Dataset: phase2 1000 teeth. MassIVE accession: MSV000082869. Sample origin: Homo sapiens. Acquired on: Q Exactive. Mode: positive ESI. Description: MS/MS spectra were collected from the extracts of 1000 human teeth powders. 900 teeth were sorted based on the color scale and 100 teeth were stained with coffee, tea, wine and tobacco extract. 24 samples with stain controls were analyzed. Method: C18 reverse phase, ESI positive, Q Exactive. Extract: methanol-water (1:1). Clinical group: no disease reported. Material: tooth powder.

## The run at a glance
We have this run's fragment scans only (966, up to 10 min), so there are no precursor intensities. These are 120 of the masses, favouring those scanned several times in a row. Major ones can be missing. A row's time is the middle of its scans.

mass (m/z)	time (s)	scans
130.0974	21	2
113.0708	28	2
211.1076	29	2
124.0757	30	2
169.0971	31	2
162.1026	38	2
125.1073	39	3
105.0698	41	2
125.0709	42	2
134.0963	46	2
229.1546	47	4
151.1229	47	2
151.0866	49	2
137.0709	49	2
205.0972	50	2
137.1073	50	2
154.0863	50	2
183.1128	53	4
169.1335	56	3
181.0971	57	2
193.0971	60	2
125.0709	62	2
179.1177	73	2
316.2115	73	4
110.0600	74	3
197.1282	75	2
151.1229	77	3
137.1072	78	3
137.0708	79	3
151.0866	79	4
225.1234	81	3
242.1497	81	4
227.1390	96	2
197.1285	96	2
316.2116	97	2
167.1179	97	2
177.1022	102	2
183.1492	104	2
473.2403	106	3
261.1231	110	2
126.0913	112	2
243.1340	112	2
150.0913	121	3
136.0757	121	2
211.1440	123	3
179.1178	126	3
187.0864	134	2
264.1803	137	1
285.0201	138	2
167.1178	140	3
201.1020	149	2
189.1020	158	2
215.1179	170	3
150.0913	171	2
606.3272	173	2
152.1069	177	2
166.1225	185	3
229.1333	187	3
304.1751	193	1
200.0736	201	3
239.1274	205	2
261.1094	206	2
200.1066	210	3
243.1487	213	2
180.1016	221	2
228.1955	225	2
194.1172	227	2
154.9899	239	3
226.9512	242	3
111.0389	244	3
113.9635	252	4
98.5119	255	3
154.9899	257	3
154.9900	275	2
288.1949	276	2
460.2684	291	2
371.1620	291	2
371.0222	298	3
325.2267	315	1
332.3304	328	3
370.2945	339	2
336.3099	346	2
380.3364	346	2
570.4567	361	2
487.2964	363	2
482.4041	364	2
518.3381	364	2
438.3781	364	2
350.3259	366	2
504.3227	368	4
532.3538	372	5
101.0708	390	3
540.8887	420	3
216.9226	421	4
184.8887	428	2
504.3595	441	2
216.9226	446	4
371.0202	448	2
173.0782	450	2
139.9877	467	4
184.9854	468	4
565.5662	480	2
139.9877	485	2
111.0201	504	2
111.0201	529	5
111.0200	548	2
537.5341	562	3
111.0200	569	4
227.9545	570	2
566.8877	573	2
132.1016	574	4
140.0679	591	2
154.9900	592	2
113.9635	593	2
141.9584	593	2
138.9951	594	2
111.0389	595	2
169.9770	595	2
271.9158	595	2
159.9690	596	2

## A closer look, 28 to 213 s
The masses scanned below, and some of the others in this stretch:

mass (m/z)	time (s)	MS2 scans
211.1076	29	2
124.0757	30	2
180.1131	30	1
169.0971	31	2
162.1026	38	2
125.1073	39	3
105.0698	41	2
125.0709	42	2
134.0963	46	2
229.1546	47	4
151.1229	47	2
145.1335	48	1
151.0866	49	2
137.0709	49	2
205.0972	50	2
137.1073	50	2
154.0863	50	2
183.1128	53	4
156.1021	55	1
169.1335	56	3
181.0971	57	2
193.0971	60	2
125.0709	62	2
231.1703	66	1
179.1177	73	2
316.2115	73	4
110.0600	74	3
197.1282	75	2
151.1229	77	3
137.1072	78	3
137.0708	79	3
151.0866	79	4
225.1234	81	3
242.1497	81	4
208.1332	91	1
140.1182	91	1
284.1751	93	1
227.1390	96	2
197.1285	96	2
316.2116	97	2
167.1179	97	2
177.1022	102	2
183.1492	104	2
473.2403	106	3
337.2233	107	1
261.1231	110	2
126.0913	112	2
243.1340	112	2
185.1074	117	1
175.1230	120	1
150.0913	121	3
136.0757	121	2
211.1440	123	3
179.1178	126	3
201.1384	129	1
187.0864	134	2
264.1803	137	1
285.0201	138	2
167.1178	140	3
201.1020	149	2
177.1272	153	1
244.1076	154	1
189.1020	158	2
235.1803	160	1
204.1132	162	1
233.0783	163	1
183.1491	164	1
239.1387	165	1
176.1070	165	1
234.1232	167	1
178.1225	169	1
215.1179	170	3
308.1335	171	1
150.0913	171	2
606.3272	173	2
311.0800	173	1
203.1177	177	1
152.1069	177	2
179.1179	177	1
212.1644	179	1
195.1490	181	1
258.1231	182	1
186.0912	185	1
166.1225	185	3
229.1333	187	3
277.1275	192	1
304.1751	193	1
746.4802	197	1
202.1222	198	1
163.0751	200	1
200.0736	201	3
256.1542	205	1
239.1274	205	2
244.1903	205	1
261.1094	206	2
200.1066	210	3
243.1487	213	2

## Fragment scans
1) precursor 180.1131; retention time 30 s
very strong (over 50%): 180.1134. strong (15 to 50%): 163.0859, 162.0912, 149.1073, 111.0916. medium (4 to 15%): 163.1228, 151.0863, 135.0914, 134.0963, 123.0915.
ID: Ion formula C9H14N3O+; adduct and structure open. This ion alone may not settle the call. Estimated probability 0.91.
Fragment ions: 111.0916 = C6H11N2+ (loss of C3H3NO); 123.0915 = C7H11N2+ (loss of C2H3NO); 135.0914 = C8H11N2+ (loss of CH3NO); 151.0863 = C8H11N2O+ (loss of CH3N); 163.0859 = C9H11N2O+ (loss of NH3); 180.1134 = precursor

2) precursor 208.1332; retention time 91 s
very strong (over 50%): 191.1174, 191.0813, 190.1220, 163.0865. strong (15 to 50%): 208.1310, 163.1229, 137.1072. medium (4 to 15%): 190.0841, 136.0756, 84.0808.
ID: Ion formula C12H18NO2+; adduct and structure open.

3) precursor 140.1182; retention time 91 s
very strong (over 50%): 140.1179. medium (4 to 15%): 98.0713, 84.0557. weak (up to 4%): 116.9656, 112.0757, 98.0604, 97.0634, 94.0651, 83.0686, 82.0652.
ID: Ion C7H14N3+, likely [M+H]+ of C7H13N3; structure open. Estimated probability 0.96.
Fragment ions: 82.0652 = C5H8N+ (loss of C2H6N2); 84.0557 = C3H6N3+ (loss of C4H8); 94.0651 = C6H8N+ (loss of CH6N2); 98.0713 = C4H8N3+ (loss of C3H6); 140.1179 = precursor

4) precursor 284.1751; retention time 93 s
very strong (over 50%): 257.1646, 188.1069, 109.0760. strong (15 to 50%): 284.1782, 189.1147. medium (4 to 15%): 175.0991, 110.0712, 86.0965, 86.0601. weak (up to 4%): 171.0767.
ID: Ion formula C17H22N3O+; adduct and structure open. Estimated probability 0.96.
Fragment ions: 86.0601 = C4H8NO+; 86.0965 = C5H12N+; 109.0760 = C6H9N2+; 110.0712 = C5H8N3+; 188.1069 = C12H14NO+ (loss of C5H8N2); 189.1147 = C12H15NO+•; 257.1646 = C16H21N2O+ (loss of HCN); 284.1782 = precursor

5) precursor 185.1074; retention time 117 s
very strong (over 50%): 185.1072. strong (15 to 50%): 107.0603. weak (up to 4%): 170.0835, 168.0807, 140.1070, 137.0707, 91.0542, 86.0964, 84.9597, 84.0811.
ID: Ion C12H13N2+, likely [M+H]+ of C12H12N2; structure open. Estimated probability 0.93.
Fragment ions: 91.0542 = C7H7+ (loss of C5H6N2); 107.0603 = C6H7N2+ (loss of C6H6); 168.0807 = C12H10N+ (loss of NH3); 185.1072 = precursor

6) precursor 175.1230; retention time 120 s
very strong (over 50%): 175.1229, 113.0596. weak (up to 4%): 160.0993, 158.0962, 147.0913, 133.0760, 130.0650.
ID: Ion C11H15N2+, likely [M+H]+ of C11H14N2; structure open.

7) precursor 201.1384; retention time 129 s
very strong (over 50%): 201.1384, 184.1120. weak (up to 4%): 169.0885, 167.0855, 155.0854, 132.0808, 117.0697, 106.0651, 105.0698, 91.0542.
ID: Ion formula C13H17N2+; adduct and structure open. Estimated probability 0.99.
Fragment ions: 105.0698 = C8H9+ (loss of C5H8N2); 106.0651 = C7H8N+ (loss of C6H9N); 117.0697 = C9H9+ (loss of C4H8N2); 132.0808 = C9H10N+ (loss of C4H7N); 155.0854 = C12H11+ (loss of CH6N2); 184.1120 = C13H14N+ (loss of NH3); 201.1384 = precursor

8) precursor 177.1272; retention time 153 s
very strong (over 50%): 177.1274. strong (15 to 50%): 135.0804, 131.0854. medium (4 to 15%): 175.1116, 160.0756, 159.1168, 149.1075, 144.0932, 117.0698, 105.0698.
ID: Ion C12H17O+, likely [M+H]+ of C12H16O; structure open. Estimated probability 0.92.
Fragment ions: 105.0698 = C8H9+ (loss of C4H8O); 117.0698 = C9H9+ (loss of C3H8O); 131.0854 = C10H11+ (loss of C2H6O); 135.0804 = C9H11O+ (loss of C3H6); 144.0932 = C11H12+•; 159.1168 = C12H15+ (loss of H2O); 177.1274 = precursor

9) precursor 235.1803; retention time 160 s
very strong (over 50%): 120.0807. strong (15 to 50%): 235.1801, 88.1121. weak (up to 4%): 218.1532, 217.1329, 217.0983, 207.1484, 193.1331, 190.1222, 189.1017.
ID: Ion C14H23N2O+, likely [M+H]+ of C14H22N2O; structure open. Estimated probability 0.98. Class: Carboxylic acids and derivatives.
Fragment ions: 88.1121 = C5H14N+; 120.0807 = C8H10N+; 235.1801 = precursor

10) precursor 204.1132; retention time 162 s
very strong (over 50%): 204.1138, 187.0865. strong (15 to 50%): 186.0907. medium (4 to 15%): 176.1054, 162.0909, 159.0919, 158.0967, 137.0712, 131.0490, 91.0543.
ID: Ion C11H14N3O+, likely [M+H]+ of C11H13N3O; structure open. Estimated probability 0.85.
Fragment ions: 91.0543 = C7H7+; 131.0490 = C9H7O+ (loss of C2H7N3); 137.0712 = C7H9N2O+ (loss of C4H5N); 159.0919 = C10H11N2+ (loss of CH3NO); 162.0909 = C10H12NO+ (loss of CH2N2); 187.0865 = C11H11N2O+ (loss of NH3); 204.1138 = precursor

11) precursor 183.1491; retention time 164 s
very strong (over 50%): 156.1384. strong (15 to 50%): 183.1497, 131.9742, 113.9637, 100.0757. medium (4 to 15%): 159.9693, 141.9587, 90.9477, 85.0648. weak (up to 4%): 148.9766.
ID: Ion C10H19N2O+, likely [M+H]+ of C10H18N2O; structure open. Estimated probability 0.93.
Fragment ions: 85.0648 = C5H9O+ (loss of C5H10N2); 100.0757 = C5H10NO+ (loss of C5H9N); 156.1384 = C9H18NO+ (loss of HCN); 183.1497 = precursor

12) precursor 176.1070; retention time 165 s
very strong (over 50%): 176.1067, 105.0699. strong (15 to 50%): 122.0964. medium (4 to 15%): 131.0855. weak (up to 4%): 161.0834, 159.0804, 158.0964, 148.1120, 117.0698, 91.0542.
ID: C3 1 N-Acyl 2-phenylethylamine, C11H13NO, [M+H]+, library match (level 2). SMILES C=CC(=O)NCCc1ccccc1.
Fragment ions: 91.0542 = C7H7+ benzyl/tropylium; 105.0699 = C8H9+ (*CCc1ccccc1); 117.0698 = C9H9+ (loss of C2H5NO); 122.0964 = C8H12N+ (*NCCc1ccccc1); 131.0855 = C10H11+ (loss of CH3NO); 148.1120 = C10H14N+ (loss of CO); 158.0964 = C11H12N+ (loss of H2O); 159.0804 = C11H11O+ (loss of NH3); 176.1067 = precursor

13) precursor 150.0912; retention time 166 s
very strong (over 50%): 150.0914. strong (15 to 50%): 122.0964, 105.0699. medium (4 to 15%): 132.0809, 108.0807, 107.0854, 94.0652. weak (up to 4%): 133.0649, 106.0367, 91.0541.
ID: Ion formula C9H12NO+; adduct and structure open. Estimated probability 1.00.
Fragment ions: 91.0541 = C7H7+ (loss of C2H5NO); 94.0652 = C6H8N+ (loss of C3H4O); 105.0699 = C8H9+ (loss of CH3NO); 107.0854 = C8H11+ (loss of HNCO); 108.0807 = C7H10N+ (loss of C2H2O); 122.0964 = C8H12N+ (loss of CO); 132.0809 = C9H10N+ (loss of H2O); 133.0649 = C9H9O+ (loss of NH3); 150.0914 = precursor

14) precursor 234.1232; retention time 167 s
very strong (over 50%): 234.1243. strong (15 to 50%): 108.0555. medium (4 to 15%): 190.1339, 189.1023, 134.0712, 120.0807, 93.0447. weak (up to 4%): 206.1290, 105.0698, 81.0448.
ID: Ion formula C12H16N3O2+; adduct and structure open. Estimated probability 0.98.
Fragment ions: 81.0448 = C4H5N2+; 93.0447 = C5H5N2+; 105.0698 = C8H9+; 108.0555 = C5H6N3+; 120.0807 = C8H10N+; 134.0712 = C7H8N3+; 189.1023 = C11H13N2O+ (loss of CH3NO); 190.1339 = C11H16N3+ (loss of CO2); 206.1290 = C11H16N3O+ (loss of CO); 234.1243 = precursor

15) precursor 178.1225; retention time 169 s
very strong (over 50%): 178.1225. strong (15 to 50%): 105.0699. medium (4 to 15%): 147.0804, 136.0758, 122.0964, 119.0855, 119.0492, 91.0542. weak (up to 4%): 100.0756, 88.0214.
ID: Ion C11H16NO+, likely [M+H]+ of C11H15NO; structure open. Estimated probability 0.91.
Fragment ions: 91.0542 = C7H7+ (loss of C4H9NO); 100.0756 = C5H10NO+ (loss of C6H6); 105.0699 = C8H9+ (loss of C3H7NO); 119.0492 = C8H7O+ (loss of C3H9N); 119.0855 = C9H11+ (loss of C2H5NO); 122.0964 = C8H12N+ (loss of C3H4O); 136.0758 = C8H10NO+ (loss of C3H6); 147.0804 = C10H11O+ (loss of CH5N); 178.1225 = precursor

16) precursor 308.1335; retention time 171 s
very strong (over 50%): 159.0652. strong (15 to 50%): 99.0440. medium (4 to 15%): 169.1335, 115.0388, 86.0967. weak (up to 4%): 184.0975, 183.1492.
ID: Ion C12H22NO8+, likely [M+NH4]+ of C12H18O8; structure open. Estimated probability 0.98.
Fragment ions: 99.0440 = C5H7O2+; 115.0388 = C5H7O3+; 159.0652 = C7H11O4+
Structure candidates for C12H18O8 [M+NH4]+, most likely first: 2,3-diacetyloxypropyl 2-acetyloxypropanoate, CC(=O)OCC(COC(=O)C(C)OC(C)=O)OC(C)=O (0.11); 2-(3-acetyloxypropanoyloxy)ethyl 3-acetyloxypropanoate, CC(=O)OCCC(=O)OCCOC(=O)CCOC(C)=O (0.08); CC(=O)OCC(COC(C)=O)OC(=O)C(C)OC(C)=O (in silico) (0.03); 5-(1,3-diacetyloxypropan-2-yloxy)-5-oxopentanoic acid, CC(=O)OCC(COC(C)=O)OC(=O)CCCC(=O)O (0.03); not listed (0.75)

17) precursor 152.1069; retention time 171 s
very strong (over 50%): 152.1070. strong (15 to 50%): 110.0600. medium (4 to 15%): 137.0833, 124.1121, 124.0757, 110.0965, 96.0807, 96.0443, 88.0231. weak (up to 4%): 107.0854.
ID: Ion formula C9H14NO+; adduct and structure open. Estimated probability 0.99.
Fragment ions: 96.0443 = C5H6NO+ (loss of C4H8); 96.0807 = C6H10N+ (loss of C3H4O); 107.0854 = C8H11+ (loss of CH3NO); 110.0600 = C6H8NO+ (loss of C3H6); 110.0965 = C7H12N+ (loss of C2H2O); 124.0757 = C7H10NO+ (loss of C2H4); 124.1121 = C8H14N+ (loss of CO); 137.0833 = C8H11NO+•; 152.1070 = precursor

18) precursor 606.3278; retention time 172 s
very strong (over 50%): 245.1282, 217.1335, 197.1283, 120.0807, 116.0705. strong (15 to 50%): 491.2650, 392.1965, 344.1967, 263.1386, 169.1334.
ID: Ion C33H44N5O6+, likely [M+H]+ of C33H43N5O6; structure open. Estimated probability 1.00. Class: Polypeptides.
Fragment ions: 116.0705 = C5H10NO2+; 120.0807 = C8H10N+; 169.1334 = C9H17N2O+; 197.1283 = C10H17N2O2+; 217.1335 = C13H17N2O+; 245.1282 = C14H17N2O2+; 263.1386 = C14H19N2O3+; 344.1967 = C19H26N3O3+; 392.1965 = C23H26N3O3+; 491.2650 = C28H35N4O4+
Structure candidates for C33H43N5O6 [M+H]+, most likely first: CC(C)C(N)C(=O)N1CCCC1C(=O)NC(Cc1ccccc1)C(=O)NC(Cc1ccccc1)C(=O)N1CCCC1C(=O)O (in silico) (0.22); not listed (0.78)

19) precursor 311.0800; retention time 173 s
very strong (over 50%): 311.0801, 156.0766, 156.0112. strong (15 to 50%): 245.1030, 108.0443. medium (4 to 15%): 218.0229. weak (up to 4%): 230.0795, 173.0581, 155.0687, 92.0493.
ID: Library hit: Sulfadimethoxine; C12H14N4O4S; [M+H]+; COc1cc(NS(=O)(=O)c2ccc(N)cc2)nc(OC)n1. (Benzenoids > Benzene and substituted derivatives).
Fragment ions: 92.0493 = C6H6N+ (*c1ccc(N)cc1); 108.0443 = C6H6NO+; 156.0112 = C6H6NO2S+ (*S(=O)(=O)c1ccc(N)cc1); 156.0766 = C6H10N3O2+ (*Nc1cc(OC)nc(OC)n1); 218.0229 = C6H8N3O4S+ (*S(=O)(=O)Nc1cc(OC)nc(OC)n1); 245.1030 = C12H13N4O2+ (loss of H2O2S); 311.0801 = precursor

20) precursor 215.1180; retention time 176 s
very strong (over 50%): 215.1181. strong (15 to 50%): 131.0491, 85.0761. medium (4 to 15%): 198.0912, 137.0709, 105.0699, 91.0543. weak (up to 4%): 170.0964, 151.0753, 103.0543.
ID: Ion formula C13H15N2O+; adduct and structure open. Estimated probability 0.99.
Fragment ions: 85.0761 = C4H9N2+; 91.0543 = C7H7+; 103.0543 = C8H7+; 105.0699 = C8H9+; 131.0491 = C9H7O+ (loss of C4H8N2); 137.0709 = C7H9N2O+ (loss of C6H6); 170.0964 = C12H12N+ (loss of CH3NO); 198.0912 = C13H12NO+ (loss of NH3); 215.1181 = precursor

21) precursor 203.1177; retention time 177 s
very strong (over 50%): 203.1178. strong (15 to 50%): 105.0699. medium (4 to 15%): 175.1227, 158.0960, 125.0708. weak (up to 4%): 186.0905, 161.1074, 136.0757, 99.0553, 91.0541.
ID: Ion formula C12H15N2O+; adduct and structure open. Estimated probability 0.99.
Fragment ions: 91.0541 = C7H7+; 99.0553 = C4H7N2O+; 105.0699 = C8H9+ (loss of C4H6N2O); 125.0708 = C6H9N2O+ (loss of C6H6); 136.0757 = C8H10NO+ (loss of C4H5N); 158.0960 = C11H12N+ (loss of CH3NO); 161.1074 = C10H13N2+ (loss of C2H2O); 175.1227 = C11H15N2+ (loss of CO); 186.0905 = C12H12NO+ (loss of NH3); 203.1178 = precursor

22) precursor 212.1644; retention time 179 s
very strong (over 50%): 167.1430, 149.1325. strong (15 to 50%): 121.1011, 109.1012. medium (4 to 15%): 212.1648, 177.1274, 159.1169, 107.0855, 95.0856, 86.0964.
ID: Ion formula C12H22NO2+; adduct and structure open. Estimated probability 1.00.
Fragment ions: 95.0856 = C7H11+; 107.0855 = C8H11+; 109.1012 = C8H13+; 121.1011 = C9H13+ (loss of C3H9NO2); 149.1325 = C11H17+ (loss of CH5NO2); 159.1169 = C12H15+ (loss of 2 H2O + NH3); 167.1430 = C11H19O+ (loss of CH3NO); 177.1274 = C12H17O+ (loss of H2O + NH3); 212.1648 = precursor

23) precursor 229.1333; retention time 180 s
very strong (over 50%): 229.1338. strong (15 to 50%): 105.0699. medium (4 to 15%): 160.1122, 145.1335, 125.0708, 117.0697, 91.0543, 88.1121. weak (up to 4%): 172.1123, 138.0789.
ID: Ion formula C14H17N2O+; adduct and structure open. Estimated probability 0.99.
Fragment ions: 91.0543 = C7H7+; 105.0699 = C8H9+; 117.0697 = C9H9+; 125.0708 = C6H9N2O+; 138.0789 = C7H10N2O+•; 160.1122 = C11H14N+ (loss of C3H3NO); 172.1123 = C12H14N+ (loss of C2H3NO); 229.1338 = precursor

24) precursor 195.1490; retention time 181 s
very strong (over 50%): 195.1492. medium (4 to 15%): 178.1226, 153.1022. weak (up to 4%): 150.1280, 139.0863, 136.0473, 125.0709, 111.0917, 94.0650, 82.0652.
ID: Ion formula C11H19N2O+; adduct and structure open. Estimated probability 0.98.
Fragment ions: 82.0652 = C5H8N+; 94.0650 = C6H8N+; 111.0917 = C6H11N2+ (loss of C5H8O); 125.0709 = C6H9N2O+ (loss of C5H10); 139.0863 = C7H11N2O+ (loss of C4H8); 150.1280 = C10H16N+ (loss of CH3NO); 153.1022 = C8H13N2O+ (loss of C3H6); 178.1226 = C11H16NO+ (loss of NH3); 195.1492 = precursor

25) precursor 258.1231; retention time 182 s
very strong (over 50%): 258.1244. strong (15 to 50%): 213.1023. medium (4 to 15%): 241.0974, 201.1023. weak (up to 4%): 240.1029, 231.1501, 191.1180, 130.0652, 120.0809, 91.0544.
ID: Ion formula C14H16N3O2+; adduct and structure open. Estimated probability 0.99.
Fragment ions: 130.0652 = C9H8N+; 201.1023 = C12H13N2O+ (loss of C2H3NO); 213.1023 = C13H13N2O+ (loss of CH3NO); 241.0974 = C14H13N2O2+ (loss of NH3); 258.1244 = precursor

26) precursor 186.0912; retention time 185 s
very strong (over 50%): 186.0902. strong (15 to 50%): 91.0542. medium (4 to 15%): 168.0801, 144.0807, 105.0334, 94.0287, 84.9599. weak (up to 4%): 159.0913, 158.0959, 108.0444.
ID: Ion formula C12H12NO+; adduct and structure open. Estimated probability 1.00.
Fragment ions: 91.0542 = C7H7+ (loss of C5H5NO); 94.0287 = C5H4NO+ (loss of C7H8); 105.0334 = C7H5O+ (loss of C5H7N); 108.0444 = C6H6NO+ (loss of C6H6); 144.0807 = C10H10N+ (loss of C2H2O); 158.0959 = C11H12N+ (loss of CO); 168.0801 = C12H10N+ (loss of H2O); 186.0902 = precursor

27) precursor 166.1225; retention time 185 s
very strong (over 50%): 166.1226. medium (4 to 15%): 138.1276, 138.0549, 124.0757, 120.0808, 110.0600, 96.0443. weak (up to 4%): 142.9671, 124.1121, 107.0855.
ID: Ion formula C10H16NO+; adduct and structure open. Estimated probability 0.99.
Fragment ions: 96.0443 = C5H6NO+ (loss of C5H10); 107.0855 = C8H11+ (loss of C2H5NO); 110.0600 = C6H8NO+ (loss of C4H8); 120.0808 = C8H10N+ (loss of C2H6O); 124.0757 = C7H10NO+ (loss of C3H6); 124.1121 = C8H14N+ (loss of C2H2O); 138.1276 = C9H16N+ (loss of CO); 166.1226 = precursor

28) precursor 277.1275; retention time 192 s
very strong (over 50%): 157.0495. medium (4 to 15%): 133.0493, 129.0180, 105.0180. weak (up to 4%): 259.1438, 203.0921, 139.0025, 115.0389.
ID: Level 2: Triethyl citrate | C12H20O7 | [M+H]+ | CCOC(=O)CC(O)(CC(=O)OCC)C(=O)OCC. Belongs to Carboxylic acids and derivatives.
Fragment ions: 105.0180 = C3H5O4+; 115.0389 = C5H7O3+; 129.0180 = C5H5O4+; 133.0493 = C5H9O4+; 157.0495 = C7H9O4+; 203.0921 = C9H15O5+ (loss of C3H6O2)

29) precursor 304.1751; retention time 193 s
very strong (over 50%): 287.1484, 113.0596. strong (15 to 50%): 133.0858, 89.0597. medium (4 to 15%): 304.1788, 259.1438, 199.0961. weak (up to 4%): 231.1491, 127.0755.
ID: Ion formula C14H26NO6+; adduct and structure open. Estimated probability 0.98.
Fragment ions: 89.0597 = C4H9O2+; 113.0596 = C6H9O2+; 133.0858 = C6H13O3+; 199.0961 = C10H15O4+; 287.1484 = C14H23O6+ (loss of NH3); 304.1788 = precursor

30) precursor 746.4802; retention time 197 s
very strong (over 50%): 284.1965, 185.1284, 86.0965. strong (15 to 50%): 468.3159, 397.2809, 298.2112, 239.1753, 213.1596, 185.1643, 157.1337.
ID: Ion C38H64N7O8+, likely [M+H]+ of C38H63N7O8; structure open. Estimated probability 0.99. Class: Polypeptides.
Fragment ions: 86.0965 = C5H12N+; 157.1337 = C8H17N2O+; 185.1284 = C9H17N2O2+; 185.1643 = C10H21N2O+; 213.1596 = C11H21N2O2+; 239.1753 = C13H23N2O2+; 284.1965 = C14H26N3O3+

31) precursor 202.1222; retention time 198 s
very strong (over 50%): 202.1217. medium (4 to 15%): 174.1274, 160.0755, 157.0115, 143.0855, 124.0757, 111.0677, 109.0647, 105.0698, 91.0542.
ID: Ion formula C13H16NO+; adduct and structure open. Estimated probability 0.98.
Fragment ions: 91.0542 = C7H7+; 105.0698 = C8H9+ (loss of C5H7NO); 109.0647 = C7H9O+ (loss of C6H7N); 124.0757 = C7H10NO+ (loss of C6H6); 143.0855 = C11H11+ (loss of C2H5NO); 160.0755 = C10H10NO+ (loss of C3H6); 174.1274 = C12H16N+ (loss of CO); 202.1217 = precursor

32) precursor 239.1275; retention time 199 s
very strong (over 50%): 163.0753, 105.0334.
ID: Ion C13H19O4+, likely [M+H]+ of C13H18O4; structure open. Estimated probability 0.98. Class: Benzene and substituted derivatives.
Fragment ions: 105.0334 = C7H5O+; 163.0753 = C10H11O2+ (loss of C3H8O2)

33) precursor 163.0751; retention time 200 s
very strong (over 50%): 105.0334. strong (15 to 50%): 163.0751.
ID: Ion C10H11O2+, likely [M+H]+ of C10H10O2; structure open. Estimated probability 0.97.
Fragment ions: 105.0334 = C7H5O+ (loss of C3H6O); 163.0751 = precursor
Structure candidates for C10H10O2 [M+H]+, most likely first: Allyl benzoate, C=CCOC(=O)c1ccccc1 (0.22); Benzoylacetone, CC(=O)CC(=O)c1ccccc1 (0.22); 1-(7-methoxycyclohepta-1,3,4,6-tetraen-1-yl)ethanone, COC1=CC=C=CC=C1C(C)=O (0.13); not listed (0.43)

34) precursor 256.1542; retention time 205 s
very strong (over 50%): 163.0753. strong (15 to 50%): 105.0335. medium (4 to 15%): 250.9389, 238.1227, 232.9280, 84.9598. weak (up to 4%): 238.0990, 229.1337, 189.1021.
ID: Appears at about the same time as scan 32, and together they fit one molecule, C13H18O4, as [M+H]+ there and [M+NH4]+ here. So this ion is probably C13H22NO4+.
Fragment ions: 105.0335 = C7H5O+; 163.0753 = C10H11O2+
Structure candidates for C13H18O4 [M+NH4]+, most likely first: 1-(2-hydroxypropoxy)propan-2-yl benzoate, CC(O)COCC(C)OC(=O)c1ccccc1 (0.04); 2-(2-hydroxypropoxy)propyl benzoate, CC(O)COC(C)COC(=O)c1ccccc1 (0.04); 1-(1-hydroxypropan-2-yloxy)propan-2-yl benzoate, CC(CO)OCC(C)OC(=O)c1ccccc1 (0.04); not listed (0.88)

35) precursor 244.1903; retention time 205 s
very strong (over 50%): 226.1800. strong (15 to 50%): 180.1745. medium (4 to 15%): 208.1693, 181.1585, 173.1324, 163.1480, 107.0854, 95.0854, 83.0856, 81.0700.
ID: Ion C13H26NO3+, likely [M+H]+ of C13H25NO3; structure open. Estimated probability 0.99. Class: Fatty Acyls.
Fragment ions: 81.0700 = C6H9+; 83.0856 = C6H11+; 95.0854 = C7H11+; 107.0854 = C8H11+; 163.1480 = C12H19+; 173.1324 = C13H17+; 180.1745 = C12H22N+ (loss of CH2O2 + H2O); 181.1585 = C12H21O+ (loss of CH5NO2); 208.1693 = C13H22NO+ (loss of 2 H2O); 226.1800 = C13H24NO2+ (loss of H2O)
Structure candidates for C13H25NO3 [M+H]+, most likely first: 13-amino-13-oxotridecanoic acid, NC(=O)CCCCCCCCCCCC(=O)O (in silico) (0.21); not listed (0.79)

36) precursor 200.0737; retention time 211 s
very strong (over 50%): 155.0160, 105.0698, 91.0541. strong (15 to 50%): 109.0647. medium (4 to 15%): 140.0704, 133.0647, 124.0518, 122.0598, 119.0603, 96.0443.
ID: Ion C9H14NO2S+, likely [M+H]+ of C9H13NO2S; structure open. Estimated probability 0.92. Class: Benzene and substituted derivatives.
Fragment ions: 91.0541 = C7H7+; 96.0443 = C5H6NO+; 105.0698 = C8H9+ (loss of CH5NO2S); 109.0647 = C7H9O+ (loss of C2H5NOS); 122.0598 = C7H8NO+ (loss of C2H6OS); 124.0518 = C7H8O2+•; 133.0647 = C9H9O+; 140.0704 = C7H10NO2+ (loss of C2H4S); 155.0160 = C7H7O2S+ (loss of C2H7N)
Structure candidates for C9H13NO2S [M+H]+, most likely first: N-Ethyl-o-toluenesulfonamide, CCNS(=O)(=O)c1ccccc1C (0.23); N,N,2-trimethylbenzenesulfonamide, Cc1ccccc1S(=O)(=O)N(C)C (0.09); Ethyl tosylamide, CCNS(=O)(=O)c1ccc(C)cc1 (0.06); N1,N1,4-trimethylbenzene-1-sulfonamide, Cc1ccc(S(=O)(=O)N(C)C)cc1 (0.04); not listed (0.58)

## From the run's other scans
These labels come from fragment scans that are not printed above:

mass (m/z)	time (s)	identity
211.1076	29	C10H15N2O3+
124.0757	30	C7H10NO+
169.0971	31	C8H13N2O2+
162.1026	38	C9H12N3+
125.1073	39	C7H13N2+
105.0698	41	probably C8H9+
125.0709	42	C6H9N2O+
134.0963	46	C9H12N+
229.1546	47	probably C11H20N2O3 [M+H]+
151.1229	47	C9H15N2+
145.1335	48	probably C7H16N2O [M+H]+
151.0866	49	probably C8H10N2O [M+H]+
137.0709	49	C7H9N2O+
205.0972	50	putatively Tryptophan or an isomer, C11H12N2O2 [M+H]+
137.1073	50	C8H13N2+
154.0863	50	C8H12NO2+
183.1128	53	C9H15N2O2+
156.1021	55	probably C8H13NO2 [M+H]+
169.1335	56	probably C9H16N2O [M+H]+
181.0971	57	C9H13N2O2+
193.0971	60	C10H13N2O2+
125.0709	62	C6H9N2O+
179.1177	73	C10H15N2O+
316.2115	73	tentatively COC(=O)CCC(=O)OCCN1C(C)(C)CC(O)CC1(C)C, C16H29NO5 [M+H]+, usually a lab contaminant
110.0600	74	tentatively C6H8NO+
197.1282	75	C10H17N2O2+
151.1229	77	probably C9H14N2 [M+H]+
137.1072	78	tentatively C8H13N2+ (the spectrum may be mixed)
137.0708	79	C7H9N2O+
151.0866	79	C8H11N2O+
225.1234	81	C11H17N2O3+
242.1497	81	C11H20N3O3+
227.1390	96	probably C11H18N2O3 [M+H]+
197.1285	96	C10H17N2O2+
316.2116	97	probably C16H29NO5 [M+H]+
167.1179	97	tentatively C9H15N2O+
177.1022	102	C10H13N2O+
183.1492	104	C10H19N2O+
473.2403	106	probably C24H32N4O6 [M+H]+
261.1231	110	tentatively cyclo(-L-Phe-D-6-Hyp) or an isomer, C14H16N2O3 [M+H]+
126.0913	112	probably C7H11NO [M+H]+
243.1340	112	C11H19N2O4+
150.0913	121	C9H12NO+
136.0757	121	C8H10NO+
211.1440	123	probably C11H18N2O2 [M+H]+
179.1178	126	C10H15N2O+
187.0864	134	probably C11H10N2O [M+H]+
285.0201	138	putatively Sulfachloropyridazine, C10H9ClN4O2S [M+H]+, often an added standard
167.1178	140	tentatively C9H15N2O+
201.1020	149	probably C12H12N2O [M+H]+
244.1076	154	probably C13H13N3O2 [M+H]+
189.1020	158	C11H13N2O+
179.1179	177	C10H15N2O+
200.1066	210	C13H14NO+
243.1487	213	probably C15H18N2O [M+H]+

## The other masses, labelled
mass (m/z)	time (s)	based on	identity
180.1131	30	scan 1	probably C9H14N3O+
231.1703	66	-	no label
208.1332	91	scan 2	probably C12H18NO2+
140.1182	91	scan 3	probably C7H13N3 [M+H]+
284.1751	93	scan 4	C17H22N3O+
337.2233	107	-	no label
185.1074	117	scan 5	probably C12H12N2 [M+H]+
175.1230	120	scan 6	probably C11H14N2 [M+H]+
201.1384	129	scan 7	C13H17N2+
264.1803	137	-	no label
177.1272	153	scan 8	probably C12H16O [M+H]+
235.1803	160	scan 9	probably C14H22N2O [M+H]+
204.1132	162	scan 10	probably C11H13N3O [M+H]+
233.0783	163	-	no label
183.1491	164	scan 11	probably C10H18N2O [M+H]+
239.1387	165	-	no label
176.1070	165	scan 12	putatively C3 1 N-Acyl 2-phenylethylamine, C11H13NO [M+H]+
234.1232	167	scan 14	C12H16N3O2+
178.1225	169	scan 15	probably C11H15NO [M+H]+
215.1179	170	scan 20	C13H15N2O+
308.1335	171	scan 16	probably C12H18O8 [M+NH4]+
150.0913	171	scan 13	C9H12NO+
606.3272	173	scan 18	probably C33H43N5O6 [M+H]+
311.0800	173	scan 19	putatively Sulfadimethoxine, C12H14N4O4S [M+H]+, often an added standard
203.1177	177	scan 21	C12H15N2O+
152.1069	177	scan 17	C9H14NO+
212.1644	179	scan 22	C12H22NO2+
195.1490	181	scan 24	C11H19N2O+
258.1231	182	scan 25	C14H16N3O2+
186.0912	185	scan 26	C12H12NO+
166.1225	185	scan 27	C10H16NO+
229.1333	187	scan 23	C14H17N2O+
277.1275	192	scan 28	putatively Triethyl citrate, C12H20O7 [M+H]+, usually a lab contaminant
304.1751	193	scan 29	C14H26NO6+
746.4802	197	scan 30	probably C38H63N7O8 [M+H]+
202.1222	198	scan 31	C13H16NO+
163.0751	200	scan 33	probably C10H10O2 [M+H]+
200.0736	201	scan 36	probably C9H13NO2S [M+H]+
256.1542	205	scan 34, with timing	probably [M+NH4]+ of the molecule that gives 239.1274 (C13H18O4)
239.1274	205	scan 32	probably C13H18O4 [M+H]+
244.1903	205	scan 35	probably C13H25NO3 [M+H]+
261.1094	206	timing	probably [M+Na]+ of the molecule that gives 239.1274 (C13H18O4)

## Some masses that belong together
- At 205 s, 3 masses probably come from one molecule, C13H18O4: 239.1274 [M+H]+, 261.1094 [M+Na]+ and 256.1542 [M+NH4]+.